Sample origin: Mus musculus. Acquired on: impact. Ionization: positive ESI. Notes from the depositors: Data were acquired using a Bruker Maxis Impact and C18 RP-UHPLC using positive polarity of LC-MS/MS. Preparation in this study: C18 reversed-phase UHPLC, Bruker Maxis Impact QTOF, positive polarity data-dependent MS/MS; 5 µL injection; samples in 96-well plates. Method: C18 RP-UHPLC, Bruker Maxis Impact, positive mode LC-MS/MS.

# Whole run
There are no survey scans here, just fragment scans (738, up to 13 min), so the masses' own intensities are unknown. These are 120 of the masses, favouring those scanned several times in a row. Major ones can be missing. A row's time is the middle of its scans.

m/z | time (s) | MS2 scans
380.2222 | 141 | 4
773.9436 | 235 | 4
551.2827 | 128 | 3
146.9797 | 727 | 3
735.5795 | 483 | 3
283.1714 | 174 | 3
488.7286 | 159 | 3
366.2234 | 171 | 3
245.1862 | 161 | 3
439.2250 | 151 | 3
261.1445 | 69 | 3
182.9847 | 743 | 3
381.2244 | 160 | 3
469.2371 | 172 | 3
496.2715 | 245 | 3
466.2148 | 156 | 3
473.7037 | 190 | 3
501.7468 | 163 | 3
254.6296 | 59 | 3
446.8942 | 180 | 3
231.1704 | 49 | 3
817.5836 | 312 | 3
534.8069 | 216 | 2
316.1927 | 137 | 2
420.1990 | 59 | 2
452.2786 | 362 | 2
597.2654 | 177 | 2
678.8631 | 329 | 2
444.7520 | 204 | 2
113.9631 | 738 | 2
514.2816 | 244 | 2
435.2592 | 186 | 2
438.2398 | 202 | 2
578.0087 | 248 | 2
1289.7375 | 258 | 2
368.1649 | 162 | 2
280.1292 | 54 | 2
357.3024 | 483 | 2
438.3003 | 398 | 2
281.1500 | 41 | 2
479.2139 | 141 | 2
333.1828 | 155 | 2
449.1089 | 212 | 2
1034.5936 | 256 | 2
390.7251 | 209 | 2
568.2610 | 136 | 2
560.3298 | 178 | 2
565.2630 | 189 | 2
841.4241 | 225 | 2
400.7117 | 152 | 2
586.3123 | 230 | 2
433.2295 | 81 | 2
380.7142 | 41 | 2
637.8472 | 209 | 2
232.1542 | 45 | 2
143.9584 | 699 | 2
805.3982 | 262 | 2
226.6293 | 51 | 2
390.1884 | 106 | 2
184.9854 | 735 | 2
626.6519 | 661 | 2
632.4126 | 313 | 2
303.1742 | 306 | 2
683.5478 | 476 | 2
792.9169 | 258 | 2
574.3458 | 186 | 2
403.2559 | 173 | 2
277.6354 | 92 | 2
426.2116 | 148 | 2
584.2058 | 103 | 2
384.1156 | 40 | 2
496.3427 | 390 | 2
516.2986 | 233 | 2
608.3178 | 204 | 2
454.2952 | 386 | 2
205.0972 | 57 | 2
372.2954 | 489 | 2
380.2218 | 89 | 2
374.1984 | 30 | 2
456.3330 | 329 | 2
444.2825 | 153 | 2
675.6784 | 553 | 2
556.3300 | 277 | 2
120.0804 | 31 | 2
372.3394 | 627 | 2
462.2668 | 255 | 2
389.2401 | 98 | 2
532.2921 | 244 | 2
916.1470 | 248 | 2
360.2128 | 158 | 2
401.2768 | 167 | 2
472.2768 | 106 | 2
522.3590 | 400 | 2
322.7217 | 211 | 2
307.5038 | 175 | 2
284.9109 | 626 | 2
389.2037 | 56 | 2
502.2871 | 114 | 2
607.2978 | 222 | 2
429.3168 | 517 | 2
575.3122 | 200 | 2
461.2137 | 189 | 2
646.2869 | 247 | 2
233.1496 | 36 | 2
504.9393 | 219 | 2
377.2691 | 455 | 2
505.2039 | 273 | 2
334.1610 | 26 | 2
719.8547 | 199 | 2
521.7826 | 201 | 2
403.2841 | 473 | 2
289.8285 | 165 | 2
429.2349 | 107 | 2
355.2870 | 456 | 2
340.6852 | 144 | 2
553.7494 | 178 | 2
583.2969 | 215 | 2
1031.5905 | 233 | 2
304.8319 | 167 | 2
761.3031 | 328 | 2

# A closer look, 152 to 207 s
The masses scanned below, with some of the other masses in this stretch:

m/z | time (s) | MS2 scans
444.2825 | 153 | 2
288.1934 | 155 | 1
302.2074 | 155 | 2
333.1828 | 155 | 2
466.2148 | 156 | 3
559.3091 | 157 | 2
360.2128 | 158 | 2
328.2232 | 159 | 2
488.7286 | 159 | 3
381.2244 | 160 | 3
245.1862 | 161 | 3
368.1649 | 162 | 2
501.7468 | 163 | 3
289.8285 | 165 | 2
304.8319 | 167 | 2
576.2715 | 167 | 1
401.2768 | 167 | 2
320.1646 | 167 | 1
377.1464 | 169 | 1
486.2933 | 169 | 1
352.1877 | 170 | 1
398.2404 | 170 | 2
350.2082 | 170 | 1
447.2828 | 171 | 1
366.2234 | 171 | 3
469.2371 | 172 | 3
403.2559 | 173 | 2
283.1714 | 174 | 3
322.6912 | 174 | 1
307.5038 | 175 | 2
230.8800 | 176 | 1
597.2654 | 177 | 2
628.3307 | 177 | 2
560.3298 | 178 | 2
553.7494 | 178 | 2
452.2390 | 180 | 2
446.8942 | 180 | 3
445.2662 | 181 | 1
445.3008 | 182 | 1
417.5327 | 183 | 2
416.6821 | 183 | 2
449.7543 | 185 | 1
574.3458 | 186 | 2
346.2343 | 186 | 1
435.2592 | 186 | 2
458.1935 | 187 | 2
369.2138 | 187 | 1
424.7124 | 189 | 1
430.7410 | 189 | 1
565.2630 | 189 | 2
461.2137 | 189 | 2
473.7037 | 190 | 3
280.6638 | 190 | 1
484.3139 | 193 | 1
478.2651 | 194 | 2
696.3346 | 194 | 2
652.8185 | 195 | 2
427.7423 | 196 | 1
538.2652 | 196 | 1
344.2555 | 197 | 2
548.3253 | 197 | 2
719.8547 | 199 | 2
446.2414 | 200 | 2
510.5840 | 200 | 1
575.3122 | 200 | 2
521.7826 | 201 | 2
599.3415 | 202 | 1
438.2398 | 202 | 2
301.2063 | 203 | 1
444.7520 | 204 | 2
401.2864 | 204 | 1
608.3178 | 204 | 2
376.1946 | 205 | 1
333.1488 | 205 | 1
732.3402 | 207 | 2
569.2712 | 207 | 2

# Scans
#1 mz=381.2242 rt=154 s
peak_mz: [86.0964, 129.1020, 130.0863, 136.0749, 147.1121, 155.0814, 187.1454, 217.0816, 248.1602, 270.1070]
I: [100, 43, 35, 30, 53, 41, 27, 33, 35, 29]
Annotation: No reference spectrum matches. Ranked ion formulas (unconfirmed): C16H33N2O8+, score 0.10. Fragments with one fitting formula: 86.0964 C5H12N+. Often a marker: 86.0964 (leucine or isoleucine immonium); isomers are possible.

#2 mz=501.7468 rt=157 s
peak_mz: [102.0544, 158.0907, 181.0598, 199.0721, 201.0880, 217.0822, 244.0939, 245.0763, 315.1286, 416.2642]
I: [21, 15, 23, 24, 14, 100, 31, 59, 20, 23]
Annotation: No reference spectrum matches. No formula scored well. Fragments with one fitting formula: 102.0544 C4H8NO2+.

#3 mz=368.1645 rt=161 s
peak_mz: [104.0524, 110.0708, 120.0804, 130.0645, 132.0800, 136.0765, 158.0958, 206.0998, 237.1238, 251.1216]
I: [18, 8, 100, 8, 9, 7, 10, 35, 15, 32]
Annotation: Ion C17H26N3O4S+, likely [M+H]+ of C17H25N3O4S; structure open. Estimated probability 0.99.
Ranked candidates for C17H25N3O4S [M+H]+: 0.47 Met-Phe-Ala, CSCCC(N)C(=O)NC(Cc1ccccc1)C(=O)NC(C)C(=O)O | 0.53 none of these
Peak assignments: m/z 251.1216 C13H19N2OS+ (loss of C4H7NO3) | m/z 206.0998 C12H16NS+ (loss of C5H10N2O4) | m/z 158.0958 C11H12N+ | m/z 136.0765 C8H10NO+ | m/z 132.0800 C9H10N+ | m/z 130.0645 C9H8N+ | m/z 110.0708 C5H8N3+ | m/z 104.0524 C4H10NS+

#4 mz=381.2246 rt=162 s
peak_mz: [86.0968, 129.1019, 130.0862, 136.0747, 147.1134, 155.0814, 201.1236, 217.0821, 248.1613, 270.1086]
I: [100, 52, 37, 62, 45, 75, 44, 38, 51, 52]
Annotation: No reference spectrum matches. No formula scored well. Fragments with one fitting formula: 86.0968 C5H12N+. Often a marker: 86.0968 (leucine or isoleucine immonium); isomers are possible.

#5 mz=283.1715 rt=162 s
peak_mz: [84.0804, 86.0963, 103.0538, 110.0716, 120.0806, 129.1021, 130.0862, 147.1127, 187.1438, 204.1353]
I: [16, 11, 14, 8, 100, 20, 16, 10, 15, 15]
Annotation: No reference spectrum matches. No formula scored well. Fragments with one fitting formula: 86.0963 C5H12N+, 84.0804 C5H10N+. Often a marker: 84.0804 (lysine or pipecolate immonium); isomers are possible.

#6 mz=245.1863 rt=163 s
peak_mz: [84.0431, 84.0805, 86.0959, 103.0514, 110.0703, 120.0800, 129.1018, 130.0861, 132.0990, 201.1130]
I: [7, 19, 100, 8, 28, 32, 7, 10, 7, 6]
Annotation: [M+H]+ of C12H24N2O3; probably H-Ile-Leu-OH, CCC(C)C(N)C(=O)NC(CC(C)C)C(=O)O or a near isomer. Estimated probability 0.74. Class: Carboxylic acids and derivatives.
Peak assignments: m/z 130.0861 C6H12NO2+ (loss of C6H13NO) | m/z 103.0514 C3H7N2O2+ (loss of C9H18O) | m/z 86.0959 C5H12N+ (loss of C7H13NO3) | m/z 84.0805 C5H10N+ (loss of C7H15NO3) | m/z 84.0431 C4H6NO+ (loss of C8H19NO2)

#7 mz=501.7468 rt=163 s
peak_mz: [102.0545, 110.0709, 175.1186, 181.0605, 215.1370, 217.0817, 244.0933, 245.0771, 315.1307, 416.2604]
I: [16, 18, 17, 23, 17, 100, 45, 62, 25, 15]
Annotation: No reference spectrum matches. No formula scored well. Fragments with one fitting formula: 102.0545 C4H8NO2+.

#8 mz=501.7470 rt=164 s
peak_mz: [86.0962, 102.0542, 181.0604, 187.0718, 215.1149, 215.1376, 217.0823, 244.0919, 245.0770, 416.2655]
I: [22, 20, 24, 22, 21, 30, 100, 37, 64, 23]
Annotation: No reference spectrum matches. No formula scored well. Fragments with one fitting formula: 102.0542 C4H8NO2+, 86.0962 C5H12N+. Often a marker: 86.0962 (leucine or isoleucine immonium); isomers are possible.

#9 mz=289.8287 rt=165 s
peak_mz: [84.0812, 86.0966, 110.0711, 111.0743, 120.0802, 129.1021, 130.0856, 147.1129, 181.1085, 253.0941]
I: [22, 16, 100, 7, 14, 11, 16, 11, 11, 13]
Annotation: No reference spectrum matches. No formula scored well. Fragments with one fitting formula: 86.0966 C5H12N+, 84.0812 C5H10N+. Often a marker: 86.0966 (leucine or isoleucine immonium), 84.0812 (lysine or pipecolate immonium); isomers are possible.

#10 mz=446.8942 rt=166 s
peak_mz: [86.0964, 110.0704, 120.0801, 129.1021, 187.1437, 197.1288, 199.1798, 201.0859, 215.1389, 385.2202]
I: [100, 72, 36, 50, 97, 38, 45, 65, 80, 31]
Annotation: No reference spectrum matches. No formula scored well. Fragments with one fitting formula: 86.0964 C5H12N+. Often a marker: 86.0964 (leucine or isoleucine immonium); isomers are possible.

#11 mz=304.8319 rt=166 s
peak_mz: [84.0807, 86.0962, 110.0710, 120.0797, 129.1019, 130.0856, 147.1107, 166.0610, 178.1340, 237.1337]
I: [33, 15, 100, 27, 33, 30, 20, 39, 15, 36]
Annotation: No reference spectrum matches. No formula scored well. Fragments with one fitting formula: 86.0962 C5H12N+, 84.0807 C5H10N+. Often a marker: 86.0962 (leucine or isoleucine immonium), 84.0807 (lysine or pipecolate immonium); isomers are possible.

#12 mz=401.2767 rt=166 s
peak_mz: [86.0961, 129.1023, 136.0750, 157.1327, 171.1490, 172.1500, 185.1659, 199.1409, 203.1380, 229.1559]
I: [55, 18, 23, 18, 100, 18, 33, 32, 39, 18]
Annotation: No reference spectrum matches. No formula scored well. Fragments with one fitting formula: 86.0961 C5H12N+. Often a marker: 86.0961 (leucine or isoleucine immonium); isomers are possible.

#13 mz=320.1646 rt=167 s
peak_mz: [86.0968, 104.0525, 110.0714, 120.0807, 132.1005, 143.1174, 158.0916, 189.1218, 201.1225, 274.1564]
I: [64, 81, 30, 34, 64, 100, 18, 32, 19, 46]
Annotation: Ion C13H26N3O4S+, likely [M+H]+ of C13H25N3O4S; structure open. Estimated probability 0.93.
Peak assignments: m/z 274.1564 C12H24N3O2S+ (loss of CH2O2) | m/z 201.1225 C9H17N2O3+ (loss of C4H9NOS) | m/z 189.1218 C8H17N2O3+ (loss of C5H9NOS) | m/z 158.0916 C6H12N3O2+ (loss of C7H14O2S) | m/z 143.1174 C7H15N2O+ (loss of C6H11NO3S) | m/z 132.1005 C6H14NO2+ (loss of C7H12N2O2S) | m/z 110.0714 C5H8N3+ | m/z 104.0525 C4H10NS+ | m/z 86.0968 C5H12N+

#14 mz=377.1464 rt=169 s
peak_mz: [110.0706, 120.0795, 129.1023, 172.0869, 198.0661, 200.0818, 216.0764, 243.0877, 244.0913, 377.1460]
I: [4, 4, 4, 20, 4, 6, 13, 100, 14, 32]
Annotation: Best structure, with high confidence: Riboflavin, Cc1cc2nc3c(=O)[nH]c(=O)nc-3n(CC(O)C(O)C(O)CO)c2cc1C (C17H20N4O6, [M+H]+). Estimated probability 0.93. Class: Pteridines and derivatives.
Ranked candidates for C17H20N4O6 [M+H]+: 0.93 Riboflavin, Cc1cc2nc3c(=O)[nH]c(=O)nc-3n(CC(O)C(O)C(O)CO)c2cc1C | 0.07 none of these
Peak assignments: m/z 377.1460 precursor | m/z 216.0764 C11H10N3O2+ (loss of C6H11NO4) | m/z 200.0818 C11H10N3O+ (loss of C6H11NO5) | m/z 198.0661 C11H8N3O+ (loss of C6H13NO5) | m/z 172.0869 C10H10N3+

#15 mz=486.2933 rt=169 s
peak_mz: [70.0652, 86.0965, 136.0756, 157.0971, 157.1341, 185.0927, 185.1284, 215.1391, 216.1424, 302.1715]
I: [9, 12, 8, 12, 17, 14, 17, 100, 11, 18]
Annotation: Ion C22H40N5O7+, likely [M+H]+ of C22H39N5O7; structure open. Estimated probability 0.96. Class: Polypeptides.
Ranked candidates for C22H39N5O7 [M+H]+: 0.09 CC(C)CC(N)C(=O)NC(C)C(=O)NC(CO)C(=O)N1CCCC1C(=O)NC(C(=O)O)C(C)C (in silico) | 0.03 CC(C)CC(NC(=O)C(C)N)C(=O)NC(CO)C(=O)N1CCCC1C(=O)NC(C(=O)O)C(C)C (in silico) | 0.88 none of these
Peak assignments: m/z 302.1715 C13H24N3O5+ (loss of C9H16N2O2) | m/z 215.1391 C10H19N2O3+ | m/z 185.1284 C9H17N2O2+ | m/z 185.0927 C8H13N2O3+ | m/z 157.1341 C8H17N2O+ | m/z 157.0971 C7H13N2O2+ | m/z 136.0756 C8H10NO+ | m/z 86.0965 C5H12N+ | m/z 70.0652 C4H8N+

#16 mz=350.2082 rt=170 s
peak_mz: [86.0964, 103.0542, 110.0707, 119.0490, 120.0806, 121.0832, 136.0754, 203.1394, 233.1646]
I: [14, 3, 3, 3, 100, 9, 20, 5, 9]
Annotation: Ion C18H28N3O4+, likely [M+H]+ of C18H27N3O4; structure open. Estimated probability 1.00.
Ranked candidates for C18H27N3O4 [M+H]+: 0.14 Phe-Leu-Ala, CC(C)CC(NC(=O)C(N)Cc1ccccc1)C(=O)NC(C)C(=O)O | 0.07 Phe-Ala-Ile, CCC(C)C(NC(=O)C(C)NC(=O)C(N)Cc1ccccc1)C(=O)O | 0.06 Phe-Ile-Ala, CCC(C)C(NC(=O)C(N)Cc1ccccc1)C(=O)NC(C)C(=O)O | 0.73 none of these
Peak assignments: m/z 233.1646 C14H21N2O+ (loss of C4H7NO3) | m/z 203.1394 C9H19N2O3+ (loss of C9H9NO) | m/z 136.0754 C8H10NO+ | m/z 86.0964 C5H12N+

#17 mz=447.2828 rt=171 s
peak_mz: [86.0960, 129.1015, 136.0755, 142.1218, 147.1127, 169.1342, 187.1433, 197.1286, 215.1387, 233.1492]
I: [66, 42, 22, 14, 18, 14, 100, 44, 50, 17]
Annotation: Ion C20H39N4O7+, likely [M+H]+ of C20H38N4O7; structure open. Estimated probability 0.93.
Peak assignments: m/z 233.1492 C10H21N2O4+ | m/z 215.1387 C10H19N2O3+ | m/z 197.1286 C10H17N2O2+ | m/z 187.1433 C9H19N2O2+ | m/z 169.1342 C9H17N2O+ | m/z 147.1127 C6H15N2O2+ | m/z 142.1218 C8H16NO+ | m/z 136.0755 C8H10NO+ | m/z 86.0960 C5H12N+

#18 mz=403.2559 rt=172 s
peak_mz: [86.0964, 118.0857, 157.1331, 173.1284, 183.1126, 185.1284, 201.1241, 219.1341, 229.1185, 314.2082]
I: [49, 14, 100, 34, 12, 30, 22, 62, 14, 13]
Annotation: Ion C18H35N4O6+, likely [M+H]+ of C18H34N4O6; structure open. Estimated probability 0.99. Class: Polypeptides.
Ranked candidates for C18H34N4O6 [M+H]+: 0.08 CC(C)CC(NC(=O)C(C)N)C(=O)NC(C(=O)NC(C(=O)O)C(C)C)C(C)O (in silico) | 0.04 CCC(C)C(NC(=O)C(C)N)C(=O)NC(C(=O)NC(C(=O)O)C(C)C)C(C)O (in silico) | 0.88 none of these
Peak assignments: m/z 314.2082 C15H28N3O4+ (loss of C3H7NO2) | m/z 229.1185 C10H17N2O4+ (loss of C8H18N2O2) | m/z 219.1341 C9H19N2O4+ (loss of C9H16N2O2) | m/z 201.1241 C9H17N2O3+ | m/z 185.1284 C9H17N2O2+ | m/z 183.1126 C9H15N2O2+ | m/z 173.1284 C8H17N2O2+ | m/z 157.1331 C8H17N2O+ | m/z 118.0857 C5H12NO2+ | m/z 86.0964 C5H12N+

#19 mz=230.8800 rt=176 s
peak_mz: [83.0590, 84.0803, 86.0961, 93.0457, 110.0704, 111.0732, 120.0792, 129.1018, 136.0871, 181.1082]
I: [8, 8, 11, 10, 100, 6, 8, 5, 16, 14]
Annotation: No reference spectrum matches. No formula scored well.

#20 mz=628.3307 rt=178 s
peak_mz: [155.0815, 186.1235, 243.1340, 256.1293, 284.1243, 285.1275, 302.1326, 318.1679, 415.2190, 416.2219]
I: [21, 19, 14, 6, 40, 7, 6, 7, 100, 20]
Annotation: Ion C27H46N7O10+, likely [M+H]+ of C27H45N7O10; structure open. Estimated probability 0.99.
Ranked candidates for C27H45N7O10 [M+H]+: 0.08 CCC(C)C(NC(=O)C(CCC(=O)O)NC(=O)CNC(=O)C1CCCN1C(=O)C(NC(=O)C(N)CC(N)=O)C(C)C)C(=O)O (in silico) | 0.03 CC(C)CC(NC(=O)C(CCC(=O)O)NC(=O)CNC(=O)C1CCCN1C(=O)C(NC(=O)C(N)CC(N)=O)C(C)C)C(=O)O (in silico) | 0.89 none of these
Peak assignments: m/z 186.1235 C8H16N3O2+ | m/z 155.0815 C7H11N2O2+

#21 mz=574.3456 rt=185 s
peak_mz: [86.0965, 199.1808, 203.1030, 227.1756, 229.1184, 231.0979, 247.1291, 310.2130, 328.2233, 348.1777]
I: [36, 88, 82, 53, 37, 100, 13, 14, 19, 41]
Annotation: Ion C26H48N5O9+, likely [M+H]+ of C26H47N5O9; structure open. Estimated probability 0.99.
Peak assignments: m/z 348.1777 C14H26N3O7+ | m/z 328.2233 C16H30N3O4+ | m/z 247.1291 C10H19N2O5+ | m/z 231.0979 C9H15N2O5+ | m/z 229.1184 C10H17N2O4+ | m/z 227.1756 C12H23N2O2+ | m/z 203.1030 C8H15N2O4+ | m/z 199.1808 C11H23N2O+ | m/z 86.0965 C5H12N+

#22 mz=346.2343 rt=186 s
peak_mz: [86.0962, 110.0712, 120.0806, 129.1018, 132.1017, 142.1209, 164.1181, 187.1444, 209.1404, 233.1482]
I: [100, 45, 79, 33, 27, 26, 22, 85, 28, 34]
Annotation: Ion C16H32N3O5+, likely [M+H]+ of C16H31N3O5; structure open. Estimated probability 0.97.
Peak assignments: m/z 233.1482 C10H21N2O4+ (loss of C6H11NO) | m/z 187.1444 C9H19N2O2+ (loss of C7H13NO3) | m/z 164.1181 C9H14N3+ | m/z 142.1209 C8H16NO+ | m/z 132.1017 C6H14NO2+ | m/z 110.0712 C5H8N3+ | m/z 86.0962 C5H12N+

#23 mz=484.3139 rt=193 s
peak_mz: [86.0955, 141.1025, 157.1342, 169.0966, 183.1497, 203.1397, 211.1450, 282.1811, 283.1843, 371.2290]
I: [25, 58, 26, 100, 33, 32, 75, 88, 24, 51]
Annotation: Ion C23H42N5O6+, likely [M+H]+ of C23H41N5O6; structure open. Estimated probability 0.97. Class: Polypeptides.
Peak assignments: m/z 282.1811 C14H24N3O3+ | m/z 211.1450 C11H19N2O2+ | m/z 203.1397 C9H19N2O3+ | m/z 183.1497 C10H19N2O+ | m/z 169.0966 C8H13N2O2+ | m/z 157.1342 C8H17N2O+ | m/z 141.1025 C7H13N2O+ | m/z 86.0955 C5H12N+

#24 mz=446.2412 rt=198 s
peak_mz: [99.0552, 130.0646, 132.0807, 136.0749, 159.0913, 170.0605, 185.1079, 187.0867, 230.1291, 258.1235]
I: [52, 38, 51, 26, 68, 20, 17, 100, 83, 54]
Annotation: Ion C22H32N5O5+, likely [M+H]+ of C22H31N5O5; structure open. Estimated probability 0.99. Class: Polypeptides.
Ranked candidates for C22H31N5O5 [M+H]+: 0.21 CC(N)C(=O)NC(Cc1c[nH]c2ccccc12)C(=O)NC(C)C(=O)NC(C(=O)O)C(C)C (in silico) | 0.79 none of these
Peak assignments: m/z 258.1235 C14H16N3O2+ (loss of C8H16N2O3) | m/z 230.1291 C13H16N3O+ | m/z 187.0867 C11H11N2O+ | m/z 185.1079 C12H13N2+ | m/z 170.0605 C11H8NO+ | m/z 159.0913 C10H11N2+ | m/z 136.0749 C8H10NO+ | m/z 132.0807 C9H10N+ | m/z 130.0646 C9H8N+ | m/z 99.0552 C4H7N2O+

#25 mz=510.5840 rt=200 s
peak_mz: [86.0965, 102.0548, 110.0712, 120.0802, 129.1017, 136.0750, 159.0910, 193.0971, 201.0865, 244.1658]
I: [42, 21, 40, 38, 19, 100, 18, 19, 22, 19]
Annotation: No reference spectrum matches. No formula scored well. Fragments with one fitting formula: 102.0548 C4H8NO2+, 86.0965 C5H12N+. Often a marker: 86.0965 (leucine or isoleucine immonium); isomers are possible.

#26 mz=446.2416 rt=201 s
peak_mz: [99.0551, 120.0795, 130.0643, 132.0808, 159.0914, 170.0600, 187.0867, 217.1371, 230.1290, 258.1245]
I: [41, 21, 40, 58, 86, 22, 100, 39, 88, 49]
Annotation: Ion C22H32N5O5+, likely [M+H]+ of C22H31N5O5; structure open. Estimated probability 0.98. Class: Polypeptides.
Ranked candidates for C22H31N5O5 [M+H]+: 0.21 CC(N)C(=O)NC(Cc1c[nH]c2ccccc12)C(=O)NC(C)C(=O)NC(C(=O)O)C(C)C (in silico) | 0.79 none of these
Peak assignments: m/z 230.1290 C13H16N3O+ | m/z 187.0867 C11H11N2O+ | m/z 170.0600 C11H8NO+ | m/z 159.0914 C10H11N2+ | m/z 132.0808 C9H10N+ | m/z 130.0643 C9H8N+ | m/z 99.0551 C4H7N2O+

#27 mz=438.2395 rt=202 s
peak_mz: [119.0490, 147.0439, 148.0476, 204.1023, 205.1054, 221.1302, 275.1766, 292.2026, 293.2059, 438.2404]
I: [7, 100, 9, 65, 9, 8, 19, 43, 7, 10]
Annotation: Neutral formula C25H31N3O4 ([M+H]+); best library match Dicoumaroyl Spermidine, SMILES O=C(C=Cc1ccc(O)cc1)NCCCCNCCCNC(=O)C=Cc1ccc(O)cc1. Class: Benzenoids > Benzene and substituted derivatives.
Peak assignments: m/z 438.2404 precursor | m/z 204.1023 C12H14NO2+ (piece *CCCNC(=O)C=Cc1ccc(O)cc1) | m/z 147.0439 C9H7O2+ coumaroyl acylium | m/z 119.0490 C8H7O+ (piece *C=Cc1ccc(O)cc1)

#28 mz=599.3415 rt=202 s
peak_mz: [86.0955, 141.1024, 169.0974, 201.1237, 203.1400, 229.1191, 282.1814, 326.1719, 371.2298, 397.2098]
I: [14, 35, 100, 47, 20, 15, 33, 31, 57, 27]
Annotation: Ion C27H47N6O9+, likely [M+H]+ of C27H46N6O9; structure open. Estimated probability 0.97. Class: Polypeptides.
Peak assignments: m/z 397.2098 C18H29N4O6+ | m/z 203.1400 C9H19N2O3+ | m/z 201.1237 C9H17N2O3+ | m/z 169.0974 C8H13N2O2+ | m/z 141.1024 C7H13N2O+ | m/z 86.0955 C5H12N+

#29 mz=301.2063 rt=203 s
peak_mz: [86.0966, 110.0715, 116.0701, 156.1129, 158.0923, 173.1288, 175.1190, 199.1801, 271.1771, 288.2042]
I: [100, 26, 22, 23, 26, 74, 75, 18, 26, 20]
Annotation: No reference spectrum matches. No formula scored well. Fragments with one fitting formula: 86.0966 C5H12N+. Often a marker: 86.0966 (leucine or isoleucine immonium); isomers are possible.

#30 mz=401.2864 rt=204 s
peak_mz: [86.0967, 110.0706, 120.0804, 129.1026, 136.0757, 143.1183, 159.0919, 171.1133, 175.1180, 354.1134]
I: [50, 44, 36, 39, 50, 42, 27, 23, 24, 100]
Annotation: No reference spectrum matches. No formula scored well. Fragments with one fitting formula: 86.0967 C5H12N+. Often a marker: 86.0967 (leucine or isoleucine immonium); isomers are possible.

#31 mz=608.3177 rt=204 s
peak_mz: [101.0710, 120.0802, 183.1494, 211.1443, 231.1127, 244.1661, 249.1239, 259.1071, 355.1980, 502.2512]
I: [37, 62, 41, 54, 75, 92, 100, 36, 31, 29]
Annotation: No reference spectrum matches. No formula scored well. Fragments with one fitting formula: 101.0710 C4H9N2O+.

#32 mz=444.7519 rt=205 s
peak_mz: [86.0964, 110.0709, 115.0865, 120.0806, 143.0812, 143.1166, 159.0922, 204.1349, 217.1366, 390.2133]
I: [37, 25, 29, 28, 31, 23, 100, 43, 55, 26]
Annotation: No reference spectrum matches. No formula scored well. Fragments with one fitting formula: 115.0865 C5H11N2O+, 86.0964 C5H12N+. Often a marker: 86.0964 (leucine or isoleucine immonium); isomers are possible.

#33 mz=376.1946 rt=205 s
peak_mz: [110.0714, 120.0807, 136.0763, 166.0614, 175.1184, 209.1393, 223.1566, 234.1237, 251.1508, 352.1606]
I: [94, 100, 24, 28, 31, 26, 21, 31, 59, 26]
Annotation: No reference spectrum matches. Ranked ion formulas (unconfirmed): C17H30NO8+, score 0.15.

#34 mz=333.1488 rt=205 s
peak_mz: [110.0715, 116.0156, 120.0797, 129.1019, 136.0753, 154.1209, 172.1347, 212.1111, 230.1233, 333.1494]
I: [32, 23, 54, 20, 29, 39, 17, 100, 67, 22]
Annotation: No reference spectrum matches. Ranked ion formulas (unconfirmed): C14H25N2O5S+, score 0.18. Fragments with one fitting formula: 172.1347 C9H18NO2+.

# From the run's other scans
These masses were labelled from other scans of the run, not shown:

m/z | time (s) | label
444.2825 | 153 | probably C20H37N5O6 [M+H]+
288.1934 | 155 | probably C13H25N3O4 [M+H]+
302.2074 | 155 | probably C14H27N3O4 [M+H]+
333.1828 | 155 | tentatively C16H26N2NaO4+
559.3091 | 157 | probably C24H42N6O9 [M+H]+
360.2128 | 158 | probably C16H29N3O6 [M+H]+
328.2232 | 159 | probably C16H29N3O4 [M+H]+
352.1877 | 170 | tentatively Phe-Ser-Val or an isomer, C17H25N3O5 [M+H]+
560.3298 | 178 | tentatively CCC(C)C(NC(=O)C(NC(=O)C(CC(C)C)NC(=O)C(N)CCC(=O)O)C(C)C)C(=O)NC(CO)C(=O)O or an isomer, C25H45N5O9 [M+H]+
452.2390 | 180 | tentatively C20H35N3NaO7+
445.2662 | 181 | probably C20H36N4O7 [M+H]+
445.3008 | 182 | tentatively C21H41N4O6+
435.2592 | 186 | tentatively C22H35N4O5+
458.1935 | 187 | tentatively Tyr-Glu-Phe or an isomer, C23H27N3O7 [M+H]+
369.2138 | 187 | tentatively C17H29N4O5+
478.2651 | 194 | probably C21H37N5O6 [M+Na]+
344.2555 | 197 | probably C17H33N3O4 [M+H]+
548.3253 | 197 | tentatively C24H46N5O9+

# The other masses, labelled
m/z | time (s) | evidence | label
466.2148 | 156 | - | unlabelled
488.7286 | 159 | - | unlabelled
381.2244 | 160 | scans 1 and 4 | unlabelled
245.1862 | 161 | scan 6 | likely H-Ile-Leu-OH or an isomer, C12H24N2O3 [M+H]+
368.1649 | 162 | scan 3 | probably C17H25N3O4S [M+H]+
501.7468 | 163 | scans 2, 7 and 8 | unlabelled
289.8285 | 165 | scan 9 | unlabelled
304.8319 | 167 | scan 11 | unlabelled
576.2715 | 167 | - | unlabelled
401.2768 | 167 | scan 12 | unlabelled
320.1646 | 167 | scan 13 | probably C13H25N3O4S [M+H]+
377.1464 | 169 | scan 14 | Riboflavin, C17H20N4O6 [M+H]+
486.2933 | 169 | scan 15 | probably C22H39N5O7 [M+H]+
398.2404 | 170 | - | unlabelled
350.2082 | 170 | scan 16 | probably C18H27N3O4 [M+H]+
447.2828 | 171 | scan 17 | probably C20H38N4O7 [M+H]+
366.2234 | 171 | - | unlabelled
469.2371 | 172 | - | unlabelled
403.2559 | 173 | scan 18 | probably C18H34N4O6 [M+H]+
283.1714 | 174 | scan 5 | unlabelled
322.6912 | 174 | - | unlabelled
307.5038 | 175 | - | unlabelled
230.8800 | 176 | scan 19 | unlabelled
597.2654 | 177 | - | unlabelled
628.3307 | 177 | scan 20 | probably C27H45N7O10 [M+H]+
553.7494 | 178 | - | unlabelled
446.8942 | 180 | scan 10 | unlabelled
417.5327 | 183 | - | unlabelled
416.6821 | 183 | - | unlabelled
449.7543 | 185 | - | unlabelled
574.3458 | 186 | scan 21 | probably C26H47N5O9 [M+H]+
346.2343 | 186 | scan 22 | probably C16H31N3O5 [M+H]+
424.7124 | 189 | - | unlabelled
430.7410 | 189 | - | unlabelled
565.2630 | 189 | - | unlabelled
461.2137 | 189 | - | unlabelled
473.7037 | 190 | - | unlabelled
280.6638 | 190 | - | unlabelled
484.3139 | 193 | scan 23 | probably C23H41N5O6 [M+H]+
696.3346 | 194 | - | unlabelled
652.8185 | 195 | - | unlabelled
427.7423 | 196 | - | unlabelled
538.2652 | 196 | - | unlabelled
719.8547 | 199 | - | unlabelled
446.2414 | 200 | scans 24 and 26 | probably C22H31N5O5 [M+H]+
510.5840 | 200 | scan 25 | unlabelled
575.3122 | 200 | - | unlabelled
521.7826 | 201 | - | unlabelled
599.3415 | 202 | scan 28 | probably C27H46N6O9 [M+H]+
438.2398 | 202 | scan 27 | putatively Dicoumaroyl Spermidine, C25H31N3O4 [M+H]+
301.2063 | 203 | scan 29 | unlabelled
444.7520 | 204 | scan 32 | unlabelled
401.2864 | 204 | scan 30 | unlabelled
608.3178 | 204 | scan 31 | unlabelled
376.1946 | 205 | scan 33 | unlabelled
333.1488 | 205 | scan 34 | unlabelled
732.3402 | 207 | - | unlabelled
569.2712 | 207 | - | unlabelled